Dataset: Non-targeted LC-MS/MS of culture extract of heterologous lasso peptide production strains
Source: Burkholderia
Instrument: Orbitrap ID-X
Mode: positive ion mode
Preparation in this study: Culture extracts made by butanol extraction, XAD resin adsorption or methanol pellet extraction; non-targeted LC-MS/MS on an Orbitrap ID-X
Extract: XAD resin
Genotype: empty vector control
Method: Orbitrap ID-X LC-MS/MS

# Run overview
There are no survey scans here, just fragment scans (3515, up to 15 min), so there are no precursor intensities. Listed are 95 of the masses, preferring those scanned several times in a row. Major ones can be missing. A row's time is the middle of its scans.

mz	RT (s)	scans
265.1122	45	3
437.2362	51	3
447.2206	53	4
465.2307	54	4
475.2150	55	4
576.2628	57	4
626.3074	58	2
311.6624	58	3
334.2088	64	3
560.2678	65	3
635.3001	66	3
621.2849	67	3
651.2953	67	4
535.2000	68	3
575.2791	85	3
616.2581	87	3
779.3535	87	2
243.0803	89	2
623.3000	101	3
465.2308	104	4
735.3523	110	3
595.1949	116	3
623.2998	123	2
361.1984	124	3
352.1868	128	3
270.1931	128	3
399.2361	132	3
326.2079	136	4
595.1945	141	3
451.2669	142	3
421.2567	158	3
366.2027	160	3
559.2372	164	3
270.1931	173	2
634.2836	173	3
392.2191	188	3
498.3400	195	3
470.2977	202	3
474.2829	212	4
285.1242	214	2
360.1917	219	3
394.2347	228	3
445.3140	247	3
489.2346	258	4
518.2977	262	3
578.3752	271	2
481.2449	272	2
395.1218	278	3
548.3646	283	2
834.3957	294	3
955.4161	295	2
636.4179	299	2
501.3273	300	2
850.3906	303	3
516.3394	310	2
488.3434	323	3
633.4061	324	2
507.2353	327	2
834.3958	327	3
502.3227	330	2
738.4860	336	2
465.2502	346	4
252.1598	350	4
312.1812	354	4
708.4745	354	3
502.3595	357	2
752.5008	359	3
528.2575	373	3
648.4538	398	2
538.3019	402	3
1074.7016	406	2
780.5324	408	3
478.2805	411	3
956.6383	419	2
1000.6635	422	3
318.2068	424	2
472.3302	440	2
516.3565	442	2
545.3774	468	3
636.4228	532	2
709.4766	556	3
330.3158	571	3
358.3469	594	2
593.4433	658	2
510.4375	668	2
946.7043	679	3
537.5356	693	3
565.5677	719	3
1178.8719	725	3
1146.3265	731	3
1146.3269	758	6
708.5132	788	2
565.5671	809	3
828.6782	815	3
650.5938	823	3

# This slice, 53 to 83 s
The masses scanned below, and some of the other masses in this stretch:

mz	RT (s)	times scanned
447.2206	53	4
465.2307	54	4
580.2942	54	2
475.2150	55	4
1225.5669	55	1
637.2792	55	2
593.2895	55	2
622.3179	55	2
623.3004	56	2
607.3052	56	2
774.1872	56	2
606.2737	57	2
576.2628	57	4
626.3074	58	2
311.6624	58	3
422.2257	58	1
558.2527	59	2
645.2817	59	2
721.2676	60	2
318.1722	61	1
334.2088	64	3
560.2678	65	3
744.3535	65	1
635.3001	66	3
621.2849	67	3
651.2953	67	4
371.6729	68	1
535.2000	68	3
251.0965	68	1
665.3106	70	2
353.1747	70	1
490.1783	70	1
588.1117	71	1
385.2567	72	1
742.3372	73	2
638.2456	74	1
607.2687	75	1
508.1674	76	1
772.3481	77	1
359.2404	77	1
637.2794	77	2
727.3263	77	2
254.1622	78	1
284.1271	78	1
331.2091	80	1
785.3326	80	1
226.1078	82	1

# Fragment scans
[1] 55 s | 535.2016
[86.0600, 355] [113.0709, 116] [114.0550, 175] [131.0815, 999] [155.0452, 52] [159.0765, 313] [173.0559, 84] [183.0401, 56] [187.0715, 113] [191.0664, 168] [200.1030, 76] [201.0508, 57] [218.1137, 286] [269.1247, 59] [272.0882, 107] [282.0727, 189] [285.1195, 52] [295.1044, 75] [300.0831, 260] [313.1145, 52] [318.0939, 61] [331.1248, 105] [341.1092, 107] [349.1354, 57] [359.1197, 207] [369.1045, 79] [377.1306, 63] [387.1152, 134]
Ion C19H31N6O12+, likely [M+H]+ of C19H30N6O12; structure open.
Candidates for C19H30N6O12 [M+H]+, with the chance of each: 0.16 O=CNC(CCCN(O)C=O)C(=O)NC(C(=O)NC(CO)C(=O)NC1CCCN(O)C1=O)C(O)C(=O)O (in silico) | 0.84 other
Peaks: 86.0600 C4H8NO+ | 113.0709 C5H9N2O+ | 114.0550 C5H8NO2+ | 131.0815 C5H11N2O2+ | 155.0452 C6H7N2O3+ | 159.0765 C6H11N2O3+ | 173.0559 C6H9N2O4+ | 183.0401 C7H7N2O4+ | 187.0715 C7H11N2O4+ | 191.0664 C6H11N2O5+ | 200.1030 C8H14N3O3+ | 201.0508 C7H9N2O5+ | 218.1137 C8H16N3O4+ | 269.1247 C11H17N4O4+ | 272.0882 C10H14N3O6+ | 282.0727 C11H12N3O6+ | 285.1195 C11H17N4O5+ | 295.1044 C12H15N4O5+ | 300.0831 C11H14N3O7+ | 313.1145 C12H17N4O6+ | 318.0939 C11H16N3O8+ | 369.1045 C14H17N4O8+ | 377.1306 C13H21N4O9+ | 387.1152 C14H19N4O9+

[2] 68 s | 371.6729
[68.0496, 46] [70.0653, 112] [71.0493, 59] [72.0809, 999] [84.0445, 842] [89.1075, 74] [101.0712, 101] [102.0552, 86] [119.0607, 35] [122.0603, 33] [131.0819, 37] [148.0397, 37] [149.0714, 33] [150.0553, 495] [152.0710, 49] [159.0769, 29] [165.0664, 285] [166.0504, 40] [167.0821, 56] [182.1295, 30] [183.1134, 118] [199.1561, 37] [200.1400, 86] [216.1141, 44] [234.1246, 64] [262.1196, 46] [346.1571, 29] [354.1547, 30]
Low-mass fragments fit 167.0821 C8H11N2O2+, 102.0552 C4H8NO2+, 101.0712 C4H9N2O+, 89.1075 C4H13N2+, 84.0445 C4H6NO+, 72.0809 C4H10N+, 71.0493 C4H7O+, 70.0653 C4H8N+. Possible markers: 84.0445 (glutamate or glutamine fragment). Formula: undetermined. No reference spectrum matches.

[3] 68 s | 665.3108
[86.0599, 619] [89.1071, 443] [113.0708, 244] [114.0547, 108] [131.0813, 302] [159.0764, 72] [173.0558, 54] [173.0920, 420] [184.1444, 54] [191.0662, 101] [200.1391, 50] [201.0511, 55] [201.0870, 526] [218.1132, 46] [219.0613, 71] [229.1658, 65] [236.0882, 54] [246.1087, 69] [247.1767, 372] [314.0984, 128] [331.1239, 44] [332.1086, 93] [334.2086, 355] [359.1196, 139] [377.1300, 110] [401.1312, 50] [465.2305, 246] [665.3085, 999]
Ion C25H45N8O13+, likely [M+H]+ of C25H44N8O13; structure open.
Peaks: 86.0599 C4H8NO+ | 89.1071 C4H13N2+ | 113.0708 C5H9N2O+ | 114.0547 C5H8NO2+ | 131.0813 C5H11N2O2+ | 159.0764 C6H11N2O3+ | 173.0558 C6H9N2O4+ | 173.0920 C7H13N2O3+ | 184.1444 C9H18N3O+ | 191.0662 C6H11N2O5+ | 200.1391 C9H18N3O2+ | 201.0870 C8H13N2O4+ | 218.1132 C8H16N3O4+ | 219.0613 C7H11N2O6+ | 229.1658 C10H21N4O2+ | 246.1087 C9H16N3O5+ | 247.1767 C10H23N4O3+ | 314.0984 C12H16N3O7+ | 332.1086 C12H18N3O8+ | 334.2086 C13H28N5O5+ | 401.1312 C15H21N4O9+ | 665.3085 C25H45N8O13+ precursor

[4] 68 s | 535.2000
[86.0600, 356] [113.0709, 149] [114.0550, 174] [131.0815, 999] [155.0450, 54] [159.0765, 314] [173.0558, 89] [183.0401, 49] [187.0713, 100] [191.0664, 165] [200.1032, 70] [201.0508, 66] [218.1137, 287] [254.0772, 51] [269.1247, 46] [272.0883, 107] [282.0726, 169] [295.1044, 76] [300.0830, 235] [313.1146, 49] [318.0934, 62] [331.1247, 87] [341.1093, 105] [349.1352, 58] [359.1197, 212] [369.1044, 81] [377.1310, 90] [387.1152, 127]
Ion C19H31N6O12+, likely [M+H]+ of C19H30N6O12; structure open.
Candidates for C19H30N6O12 [M+H]+, with the chance of each: 0.16 O=CNC(CCCN(O)C=O)C(=O)NC(C(=O)NC(CO)C(=O)NC1CCCN(O)C1=O)C(O)C(=O)O (in silico) | 0.84 other
Peaks: 86.0600 C4H8NO+ | 113.0709 C5H9N2O+ | 114.0550 C5H8NO2+ | 131.0815 C5H11N2O2+ | 155.0450 C6H7N2O3+ | 159.0765 C6H11N2O3+ | 173.0558 C6H9N2O4+ | 183.0401 C7H7N2O4+ | 187.0713 C7H11N2O4+ | 191.0664 C6H11N2O5+ | 200.1032 C8H14N3O3+ | 201.0508 C7H9N2O5+ | 218.1137 C8H16N3O4+ | 254.0772 C10H12N3O5+ | 269.1247 C11H17N4O4+ | 272.0883 C10H14N3O6+ | 282.0726 C11H12N3O6+ | 295.1044 C12H15N4O5+ | 300.0830 C11H14N3O7+ | 313.1146 C12H17N4O6+ | 318.0934 C11H16N3O8+ | 341.1093 C13H17N4O7+ | 369.1044 C14H17N4O8+ | 377.1310 C13H21N4O9+ | 387.1152 C14H19N4O9+

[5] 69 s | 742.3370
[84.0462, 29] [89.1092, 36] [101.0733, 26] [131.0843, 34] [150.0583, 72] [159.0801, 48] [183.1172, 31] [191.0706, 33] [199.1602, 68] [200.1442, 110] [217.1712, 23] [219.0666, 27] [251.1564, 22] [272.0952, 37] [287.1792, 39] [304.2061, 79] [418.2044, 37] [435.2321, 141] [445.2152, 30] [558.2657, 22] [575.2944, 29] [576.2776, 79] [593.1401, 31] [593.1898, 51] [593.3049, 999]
Best formula C39H44FN7O7 as [M+H]+; not identified further.
Peaks: 159.0801 C11H11O+ | 199.1602 C11H20FN2+ | 304.2061 C22H26N+ | 593.3049 C35H38FN6O2+

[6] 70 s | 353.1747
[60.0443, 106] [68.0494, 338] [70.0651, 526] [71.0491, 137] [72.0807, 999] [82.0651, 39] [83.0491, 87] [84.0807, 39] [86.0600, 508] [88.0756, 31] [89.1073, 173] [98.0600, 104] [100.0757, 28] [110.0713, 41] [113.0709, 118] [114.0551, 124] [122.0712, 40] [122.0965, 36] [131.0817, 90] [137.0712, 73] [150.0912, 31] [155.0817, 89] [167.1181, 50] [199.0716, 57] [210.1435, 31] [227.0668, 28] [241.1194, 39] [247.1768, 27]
Low-mass fragments fit 167.1181 C9H15N2O+, 155.0817 C7H11N2O2+, 137.0712 C7H9N2O+, 131.0817 C5H11N2O2+, 114.0551 C5H8NO2+, 113.0709 C5H9N2O+, 98.0600 C5H8NO+, 89.1073 C4H13N2+, 86.0600 C4H8NO+, 83.0491 C5H7O+, 72.0807 C4H10N+, 71.0491 C4H7O+, 70.0651 C4H8N+, 68.0494 C4H6N+, 60.0443 C2H6NO+. Possible markers: 70.0651 (proline immonium). Ranked ion formulas (unconfirmed): C17H26ClN4O2+, score 0.39; C14H29N2O6S+, score 0.20. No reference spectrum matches.

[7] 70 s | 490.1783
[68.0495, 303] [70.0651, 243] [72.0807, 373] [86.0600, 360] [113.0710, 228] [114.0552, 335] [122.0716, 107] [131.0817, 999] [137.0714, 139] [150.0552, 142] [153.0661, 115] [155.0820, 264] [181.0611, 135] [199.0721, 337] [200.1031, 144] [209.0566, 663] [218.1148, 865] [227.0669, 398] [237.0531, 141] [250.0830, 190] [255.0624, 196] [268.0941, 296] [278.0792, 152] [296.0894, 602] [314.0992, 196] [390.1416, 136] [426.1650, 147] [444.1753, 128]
Low-mass fragments fit 155.0820 C7H11N2O2+, 153.0661 C7H9N2O2+, 137.0714 C7H9N2O+, 131.0817 C5H11N2O2+, 122.0716 C6H8N3+, 114.0552 C5H8NO2+, 113.0710 C5H9N2O+, 86.0600 C4H8NO+, 72.0807 C4H10N+, 70.0651 C4H8N+, 68.0495 C4H6N+. Possible markers: 70.0651 (proline immonium). Formula: undetermined. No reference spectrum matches.

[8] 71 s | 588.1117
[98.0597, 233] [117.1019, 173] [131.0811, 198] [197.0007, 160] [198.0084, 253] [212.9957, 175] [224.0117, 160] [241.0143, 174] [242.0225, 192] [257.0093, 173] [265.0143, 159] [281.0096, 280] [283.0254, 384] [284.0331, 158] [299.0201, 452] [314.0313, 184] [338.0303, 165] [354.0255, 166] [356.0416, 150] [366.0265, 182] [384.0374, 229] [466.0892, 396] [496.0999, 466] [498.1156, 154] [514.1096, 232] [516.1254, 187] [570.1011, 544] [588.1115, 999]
Mass differences fit H2O to 570.1011, C2H2O3 to 514.1096. Low-mass fragments fit 131.0811 C5H11N2O2+, 117.1019 C5H13N2O+, 98.0597 C5H8NO+. Formula: undetermined. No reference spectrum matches.

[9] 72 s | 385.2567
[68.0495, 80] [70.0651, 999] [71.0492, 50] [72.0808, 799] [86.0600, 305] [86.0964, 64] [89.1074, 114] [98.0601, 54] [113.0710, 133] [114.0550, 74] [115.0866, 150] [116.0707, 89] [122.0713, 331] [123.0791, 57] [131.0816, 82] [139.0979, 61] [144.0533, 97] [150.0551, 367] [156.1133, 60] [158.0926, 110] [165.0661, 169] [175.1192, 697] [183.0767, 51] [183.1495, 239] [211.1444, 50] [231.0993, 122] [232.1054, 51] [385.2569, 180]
Ion C17H33N6O4+, likely [M+H]+ of C17H32N6O4; structure open.
Candidates for C17H32N6O4 [M+H]+, with the chance of each: 0.06 Pro-Leu-Arg, CC(C)CC(NC(=O)C1CCCN1)C(=O)NC(CCCN=C(N)N)C(=O)O | 0.05 prolylisoleucylarginine, CCC(C)C(NC(=O)C1CCCN1)C(=O)NC(CCCN=C(N)N)C(=O)O | 0.89 other
Peaks: 68.0495 C4H6N+ | 70.0651 C4H8N+ | 71.0492 C4H7O+ | 72.0808 C4H10N+ | 86.0600 C4H8NO+ | 86.0964 C5H12N+ | 89.1074 C4H13N2+ | 98.0601 C5H8NO+ | 113.0710 C5H9N2O+ | 114.0550 C5H8NO2+ | 115.0866 C5H11N2O+ | 116.0707 C5H10NO2+ | 122.0713 C6H8N3+ | 131.0816 C5H11N2O2+ | 139.0979 C6H11N4+ | 150.0551 C8H8NO2+ | 156.1133 C7H14N3O+ | 158.0926 C6H12N3O2+ | 165.0661 C8H9N2O2+ | 175.1192 C6H15N4O2+ | 183.0767 C8H11N2O3+ | 183.1495 C10H19N2O+ | 211.1444 C11H19N2O2+ | 385.2569 C17H33N6O4+ precursor

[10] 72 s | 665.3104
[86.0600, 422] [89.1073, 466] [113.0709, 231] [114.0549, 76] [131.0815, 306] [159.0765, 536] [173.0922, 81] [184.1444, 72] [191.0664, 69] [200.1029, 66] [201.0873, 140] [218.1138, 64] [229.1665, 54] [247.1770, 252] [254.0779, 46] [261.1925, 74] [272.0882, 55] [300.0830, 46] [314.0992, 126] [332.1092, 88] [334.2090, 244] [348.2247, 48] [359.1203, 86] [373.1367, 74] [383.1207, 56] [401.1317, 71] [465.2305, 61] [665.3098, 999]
Ion C25H45N8O13+, likely [M+H]+ of C25H44N8O13; structure open.
Peaks: 86.0600 C4H8NO+ | 89.1073 C4H13N2+ | 113.0709 C5H9N2O+ | 114.0549 C5H8NO2+ | 131.0815 C5H11N2O2+ | 159.0765 C6H11N2O3+ | 173.0922 C7H13N2O3+ | 184.1444 C9H18N3O+ | 191.0664 C6H11N2O5+ | 200.1029 C8H14N3O3+ | 201.0873 C8H13N2O4+ | 218.1138 C8H16N3O4+ | 229.1665 C10H21N4O2+ | 247.1770 C10H23N4O3+ | 261.1925 C11H25N4O3+ | 272.0882 C10H14N3O6+ | 300.0830 C11H14N3O7+ | 334.2090 C13H28N5O5+ | 348.2247 C14H30N5O5+ | 383.1207 C15H19N4O8+ | 665.3098 C25H45N8O13+ precursor

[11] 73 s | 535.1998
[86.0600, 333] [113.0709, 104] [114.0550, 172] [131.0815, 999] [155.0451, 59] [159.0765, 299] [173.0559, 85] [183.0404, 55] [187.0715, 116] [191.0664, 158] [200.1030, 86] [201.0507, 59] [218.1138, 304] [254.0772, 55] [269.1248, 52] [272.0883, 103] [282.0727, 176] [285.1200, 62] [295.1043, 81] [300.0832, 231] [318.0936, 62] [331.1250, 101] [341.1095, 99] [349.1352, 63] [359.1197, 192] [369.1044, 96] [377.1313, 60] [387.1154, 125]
Ion C19H31N6O12+, likely [M+H]+ of C19H30N6O12; structure open.
Candidates for C19H30N6O12 [M+H]+, with the chance of each: 0.16 O=CNC(CCCN(O)C=O)C(=O)NC(C(=O)NC(CO)C(=O)NC1CCCN(O)C1=O)C(O)C(=O)O (in silico) | 0.84 other
Peaks: 86.0600 C4H8NO+ | 113.0709 C5H9N2O+ | 114.0550 C5H8NO2+ | 131.0815 C5H11N2O2+ | 155.0451 C6H7N2O3+ | 159.0765 C6H11N2O3+ | 173.0559 C6H9N2O4+ | 183.0404 C7H7N2O4+ | 187.0715 C7H11N2O4+ | 191.0664 C6H11N2O5+ | 200.1030 C8H14N3O3+ | 201.0507 C7H9N2O5+ | 218.1138 C8H16N3O4+ | 254.0772 C10H12N3O5+ | 269.1248 C11H17N4O4+ | 272.0883 C10H14N3O6+ | 282.0727 C11H12N3O6+ | 285.1200 C11H17N4O5+ | 295.1043 C12H15N4O5+ | 300.0832 C11H14N3O7+ | 318.0936 C11H16N3O8+ | 331.1250 C12H19N4O7+ | 341.1095 C13H17N4O7+ | 369.1044 C14H17N4O8+ | 377.1313 C13H21N4O9+ | 387.1154 C14H19N4O9+

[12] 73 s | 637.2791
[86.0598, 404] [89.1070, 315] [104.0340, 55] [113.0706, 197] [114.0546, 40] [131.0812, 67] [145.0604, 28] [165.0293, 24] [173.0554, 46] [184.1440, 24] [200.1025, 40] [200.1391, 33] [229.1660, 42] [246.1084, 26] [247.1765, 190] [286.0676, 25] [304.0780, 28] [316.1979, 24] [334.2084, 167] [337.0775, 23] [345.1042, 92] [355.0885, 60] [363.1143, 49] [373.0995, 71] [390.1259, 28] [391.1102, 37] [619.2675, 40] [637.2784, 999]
[M+H]+ of C23H40N8O13; a weak lead is Malleobactin A, NCCCCNC(=O)C(CCCN(O)C=O)NC(=O)C(CO)NC(=O)C(NC(=O)C(CCC[N+](=O)[O-])NC=O)C(O)C(=O)O or something close to it. Likely class: Carboxylic acids and derivatives.
Candidates for C23H40N8O13 [M+H]+, with the chance of each: 0.37 Malleobactin A, NCCCCNC(=O)C(CCCN(O)C=O)NC(=O)C(CO)NC(=O)C(NC(=O)C(CCC[N+](=O)[O-])NC=O)C(O)C(=O)O | 0.63 other
Peaks: 86.0598 C4H8NO+ | 89.1070 C4H13N2+ | 104.0340 C3H6NO3+ | 113.0706 C5H9N2O+ | 114.0546 C5H8NO2+ | 131.0812 C5H11N2O2+ | 145.0604 C5H9N2O3+ | 165.0293 C7H5N2O3+ | 173.0554 C6H9N2O4+ | 184.1440 C9H18N3O+ | 200.1025 C8H14N3O3+ | 200.1391 C9H18N3O2+ | 229.1660 C10H21N4O2+ | 246.1084 C9H16N3O5+ | 247.1765 C10H23N4O3+ | 316.1979 C13H26N5O4+ | 334.2084 C13H28N5O5+ | 373.0995 C13H17N4O9+ | 390.1259 C13H20N5O9+ | 391.1102 C13H19N4O10+ | 619.2675 C23H39N8O12+ loss of H2O | 637.2784 C23H41N8O13+ precursor

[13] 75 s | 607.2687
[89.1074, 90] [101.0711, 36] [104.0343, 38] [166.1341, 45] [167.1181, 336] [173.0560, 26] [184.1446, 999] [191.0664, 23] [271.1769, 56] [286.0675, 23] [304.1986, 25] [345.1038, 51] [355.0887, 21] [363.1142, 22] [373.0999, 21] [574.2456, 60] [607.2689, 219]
Low-mass fragments fit 167.1181 C9H15N2O+, 89.1074 C4H13N2+. Ranked ion formulas (unconfirmed): C22H39N8O12+, score 0.16. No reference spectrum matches.

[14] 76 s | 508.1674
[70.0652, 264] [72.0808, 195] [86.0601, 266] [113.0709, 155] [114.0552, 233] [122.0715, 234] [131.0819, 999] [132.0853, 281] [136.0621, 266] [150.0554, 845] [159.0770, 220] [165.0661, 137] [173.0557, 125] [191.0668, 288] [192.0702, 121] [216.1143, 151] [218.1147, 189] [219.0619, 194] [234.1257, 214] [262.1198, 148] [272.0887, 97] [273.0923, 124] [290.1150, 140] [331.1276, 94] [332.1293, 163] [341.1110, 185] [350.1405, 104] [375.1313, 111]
Low-mass fragments fit 173.0557 C6H9N2O4+, 159.0770 C6H11N2O3+, 136.0621 C5H6N5+, 131.0819 C5H11N2O2+, 122.0715 C6H8N3+, 114.0552 C5H8NO2+, 113.0709 C5H9N2O+, 86.0601 C4H8NO+, 72.0808 C4H10N+, 70.0652 C4H8N+. Possible markers: 136.0621 (protonated adenine), 70.0652 (proline immonium). Formula: undetermined. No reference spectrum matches.

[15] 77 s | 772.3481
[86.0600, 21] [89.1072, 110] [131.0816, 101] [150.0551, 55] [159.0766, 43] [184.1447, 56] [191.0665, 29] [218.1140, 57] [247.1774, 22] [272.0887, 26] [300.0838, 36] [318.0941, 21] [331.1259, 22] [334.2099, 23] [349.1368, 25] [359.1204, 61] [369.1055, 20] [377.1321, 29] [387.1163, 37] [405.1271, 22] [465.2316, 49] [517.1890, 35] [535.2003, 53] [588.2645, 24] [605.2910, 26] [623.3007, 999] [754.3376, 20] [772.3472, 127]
Low-mass fragments fit 131.0816 C5H11N2O2+, 89.1072 C4H13N2+. Formula: undetermined. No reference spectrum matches.

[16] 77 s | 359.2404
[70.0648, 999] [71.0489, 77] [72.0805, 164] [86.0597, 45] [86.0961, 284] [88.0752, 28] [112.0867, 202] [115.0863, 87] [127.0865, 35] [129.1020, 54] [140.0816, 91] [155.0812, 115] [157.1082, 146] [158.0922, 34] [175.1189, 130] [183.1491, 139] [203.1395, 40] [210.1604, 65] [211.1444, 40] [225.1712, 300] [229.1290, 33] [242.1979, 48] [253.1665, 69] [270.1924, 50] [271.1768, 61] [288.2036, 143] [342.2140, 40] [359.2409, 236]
Ion C15H31N6O4+, likely [M+H]+ of C15H30N6O4; structure open. Likely class: Polypeptides.
Candidates for C15H30N6O4 [M+H]+, with the chance of each: 0.16 Arg-Leu-Ala, CC(C)CC(NC(=O)C(N)CCCN=C(N)N)C(=O)NC(C)C(=O)O | 0.09 Arg-Ile-Ala, CCC(C)C(NC(=O)C(N)CCCN=C(N)N)C(=O)NC(C)C(=O)O | 0.75 other
Peaks: 70.0648 C4H8N+ | 71.0489 C4H7O+ | 72.0805 C4H10N+ | 86.0597 C4H8NO+ | 86.0961 C5H12N+ | 112.0867 C5H10N3+ | 115.0863 C5H11N2O+ | 129.1020 C6H13N2O+ | 140.0816 C6H10N3O+ | 155.0812 C7H11N2O2+ | 157.1082 C6H13N4O+ | 175.1189 C6H15N4O2+ | 183.1491 C10H19N2O+ | 210.1604 C11H20N3O+ | 225.1712 C11H21N4O+ | 242.1979 C11H24N5O+ | 253.1665 C12H21N4O2+ | 270.1924 C12H24N5O2+ loss of C3H7NO2 | 271.1768 C12H23N4O3+ loss of C3H8N2O | 288.2036 C12H26N5O3+ loss of C3H5NO | 342.2140 C15H28N5O4+ loss of NH3 | 359.2409 C15H31N6O4+ precursor

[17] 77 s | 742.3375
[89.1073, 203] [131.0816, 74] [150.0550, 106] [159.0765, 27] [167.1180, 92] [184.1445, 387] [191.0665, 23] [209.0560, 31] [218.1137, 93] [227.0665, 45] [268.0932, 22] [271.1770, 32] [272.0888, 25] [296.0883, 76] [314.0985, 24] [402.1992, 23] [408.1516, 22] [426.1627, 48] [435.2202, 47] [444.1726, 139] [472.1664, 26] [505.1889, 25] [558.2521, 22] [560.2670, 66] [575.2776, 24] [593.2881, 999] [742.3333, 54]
Low-mass fragments fit 167.1180 C9H15N2O+, 131.0816 C5H11N2O2+, 89.1073 C4H13N2+. Ranked ion formulas (unconfirmed): C38H52N3O10S+, score 0.27; C29H52N5O17+, score 0.08. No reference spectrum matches.

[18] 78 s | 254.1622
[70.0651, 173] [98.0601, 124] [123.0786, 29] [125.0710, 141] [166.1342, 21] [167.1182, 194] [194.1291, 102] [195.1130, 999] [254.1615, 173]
[M+H]+ of C11H19N5O2; a weak lead is Verpacamide A, NC(N)=NCCCC1NC(=O)C2CCCN2C1=O or something close to it. Likely class: Carboxylic acids and derivatives.
Peaks: 70.0651 C4H8N+ | 98.0601 C5H8NO+ | 125.0710 C6H9N2O+ | 167.1182 C9H15N2O+ loss of C2H5N3O | 194.1291 C10H16N3O+ loss of CH4N2O | 195.1130 C10H15N2O2+ loss of CH5N3 | 254.1615 C11H20N5O2+ precursor

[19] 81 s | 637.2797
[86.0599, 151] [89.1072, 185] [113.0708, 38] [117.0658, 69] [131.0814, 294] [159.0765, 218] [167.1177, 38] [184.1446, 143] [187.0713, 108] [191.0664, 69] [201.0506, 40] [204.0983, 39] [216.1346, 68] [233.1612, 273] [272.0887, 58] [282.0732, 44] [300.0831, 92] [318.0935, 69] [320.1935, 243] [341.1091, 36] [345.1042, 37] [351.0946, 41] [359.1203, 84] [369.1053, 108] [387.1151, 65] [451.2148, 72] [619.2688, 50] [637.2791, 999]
Ion C23H41N8O13+, likely [M+H]+ of C23H40N8O13; structure open.
Peaks: 86.0599 C4H8NO+ | 89.1072 C4H13N2+ | 113.0708 C5H9N2O+ | 117.0658 C4H9N2O2+ | 131.0814 C5H11N2O2+ | 159.0765 C6H11N2O3+ | 167.1177 C9H15N2O+ | 184.1446 C9H18N3O+ | 187.0713 C7H11N2O4+ | 191.0664 C6H11N2O5+ | 201.0506 C7H9N2O5+ | 204.0983 C7H14N3O4+ | 216.1346 C9H18N3O3+ | 233.1612 C9H21N4O3+ | 318.0935 C11H16N3O8+ | 320.1935 C12H26N5O5+ | 351.0946 C16H17NO8+• | 359.1203 C13H19N4O8+ | 369.1053 C14H17N4O8+ | 387.1151 C14H19N4O9+ | 619.2688 C23H39N8O12+ loss of H2O | 637.2791 C23H41N8O13+ precursor

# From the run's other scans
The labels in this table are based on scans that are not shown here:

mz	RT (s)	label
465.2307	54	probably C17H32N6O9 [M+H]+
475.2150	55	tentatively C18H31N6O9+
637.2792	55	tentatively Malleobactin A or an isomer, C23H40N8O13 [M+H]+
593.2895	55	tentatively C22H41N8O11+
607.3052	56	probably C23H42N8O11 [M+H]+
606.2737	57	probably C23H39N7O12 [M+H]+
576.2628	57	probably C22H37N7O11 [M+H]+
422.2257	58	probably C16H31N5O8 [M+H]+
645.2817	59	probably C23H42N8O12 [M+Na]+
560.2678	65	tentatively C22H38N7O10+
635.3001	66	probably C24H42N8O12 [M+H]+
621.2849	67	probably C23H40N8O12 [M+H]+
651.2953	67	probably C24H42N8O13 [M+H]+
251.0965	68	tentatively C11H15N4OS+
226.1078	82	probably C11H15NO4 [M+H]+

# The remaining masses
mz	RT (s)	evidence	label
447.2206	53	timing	probably [M+H-H2O]+ of the molecule that gives 465.2307 (C17H32N6O9)
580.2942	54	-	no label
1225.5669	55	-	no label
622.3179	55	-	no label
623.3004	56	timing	probably [M+NH4]+ of the molecule that gives 606.2737 (C23H39N7O12)
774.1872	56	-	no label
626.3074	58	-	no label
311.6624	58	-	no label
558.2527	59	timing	probably [M+H-H2O]+ of the molecule that gives 576.2628 (C22H37N7O11)
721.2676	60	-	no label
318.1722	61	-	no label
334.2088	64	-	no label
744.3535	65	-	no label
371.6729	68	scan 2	no label
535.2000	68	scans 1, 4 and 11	probably C19H30N6O12 [M+H]+
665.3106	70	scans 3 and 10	probably C25H44N8O13 [M+H]+
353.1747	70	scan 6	no label
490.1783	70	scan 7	no label
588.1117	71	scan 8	no label
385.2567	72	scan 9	probably C17H32N6O4 [M+H]+
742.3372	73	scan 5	probably C39H44FN7O7 [M+H]+
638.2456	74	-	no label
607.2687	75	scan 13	no label
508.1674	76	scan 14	no label
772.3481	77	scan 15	no label
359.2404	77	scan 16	probably C15H30N6O4 [M+H]+
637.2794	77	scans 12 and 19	tentatively Malleobactin A or an isomer, C23H40N8O13 [M+H]+
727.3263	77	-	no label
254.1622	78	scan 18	tentatively Verpacamide A or an isomer, C11H19N5O2 [M+H]+
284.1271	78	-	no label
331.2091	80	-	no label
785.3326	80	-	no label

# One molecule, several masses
- At 54 s, 2 masses probably come from one molecule, C17H32N6O9: 465.2307 [M+H]+ and 447.2206 [M+H-H2O]+.
- At 57 s, 2 masses probably come from one molecule, C23H39N7O12: 606.2737 [M+H]+ and 623.3004 [M+NH4]+.
- At 57 s, 2 masses probably come from one molecule, C22H37N7O11: 576.2628 [M+H]+ and 558.2527 [M+H-H2O]+.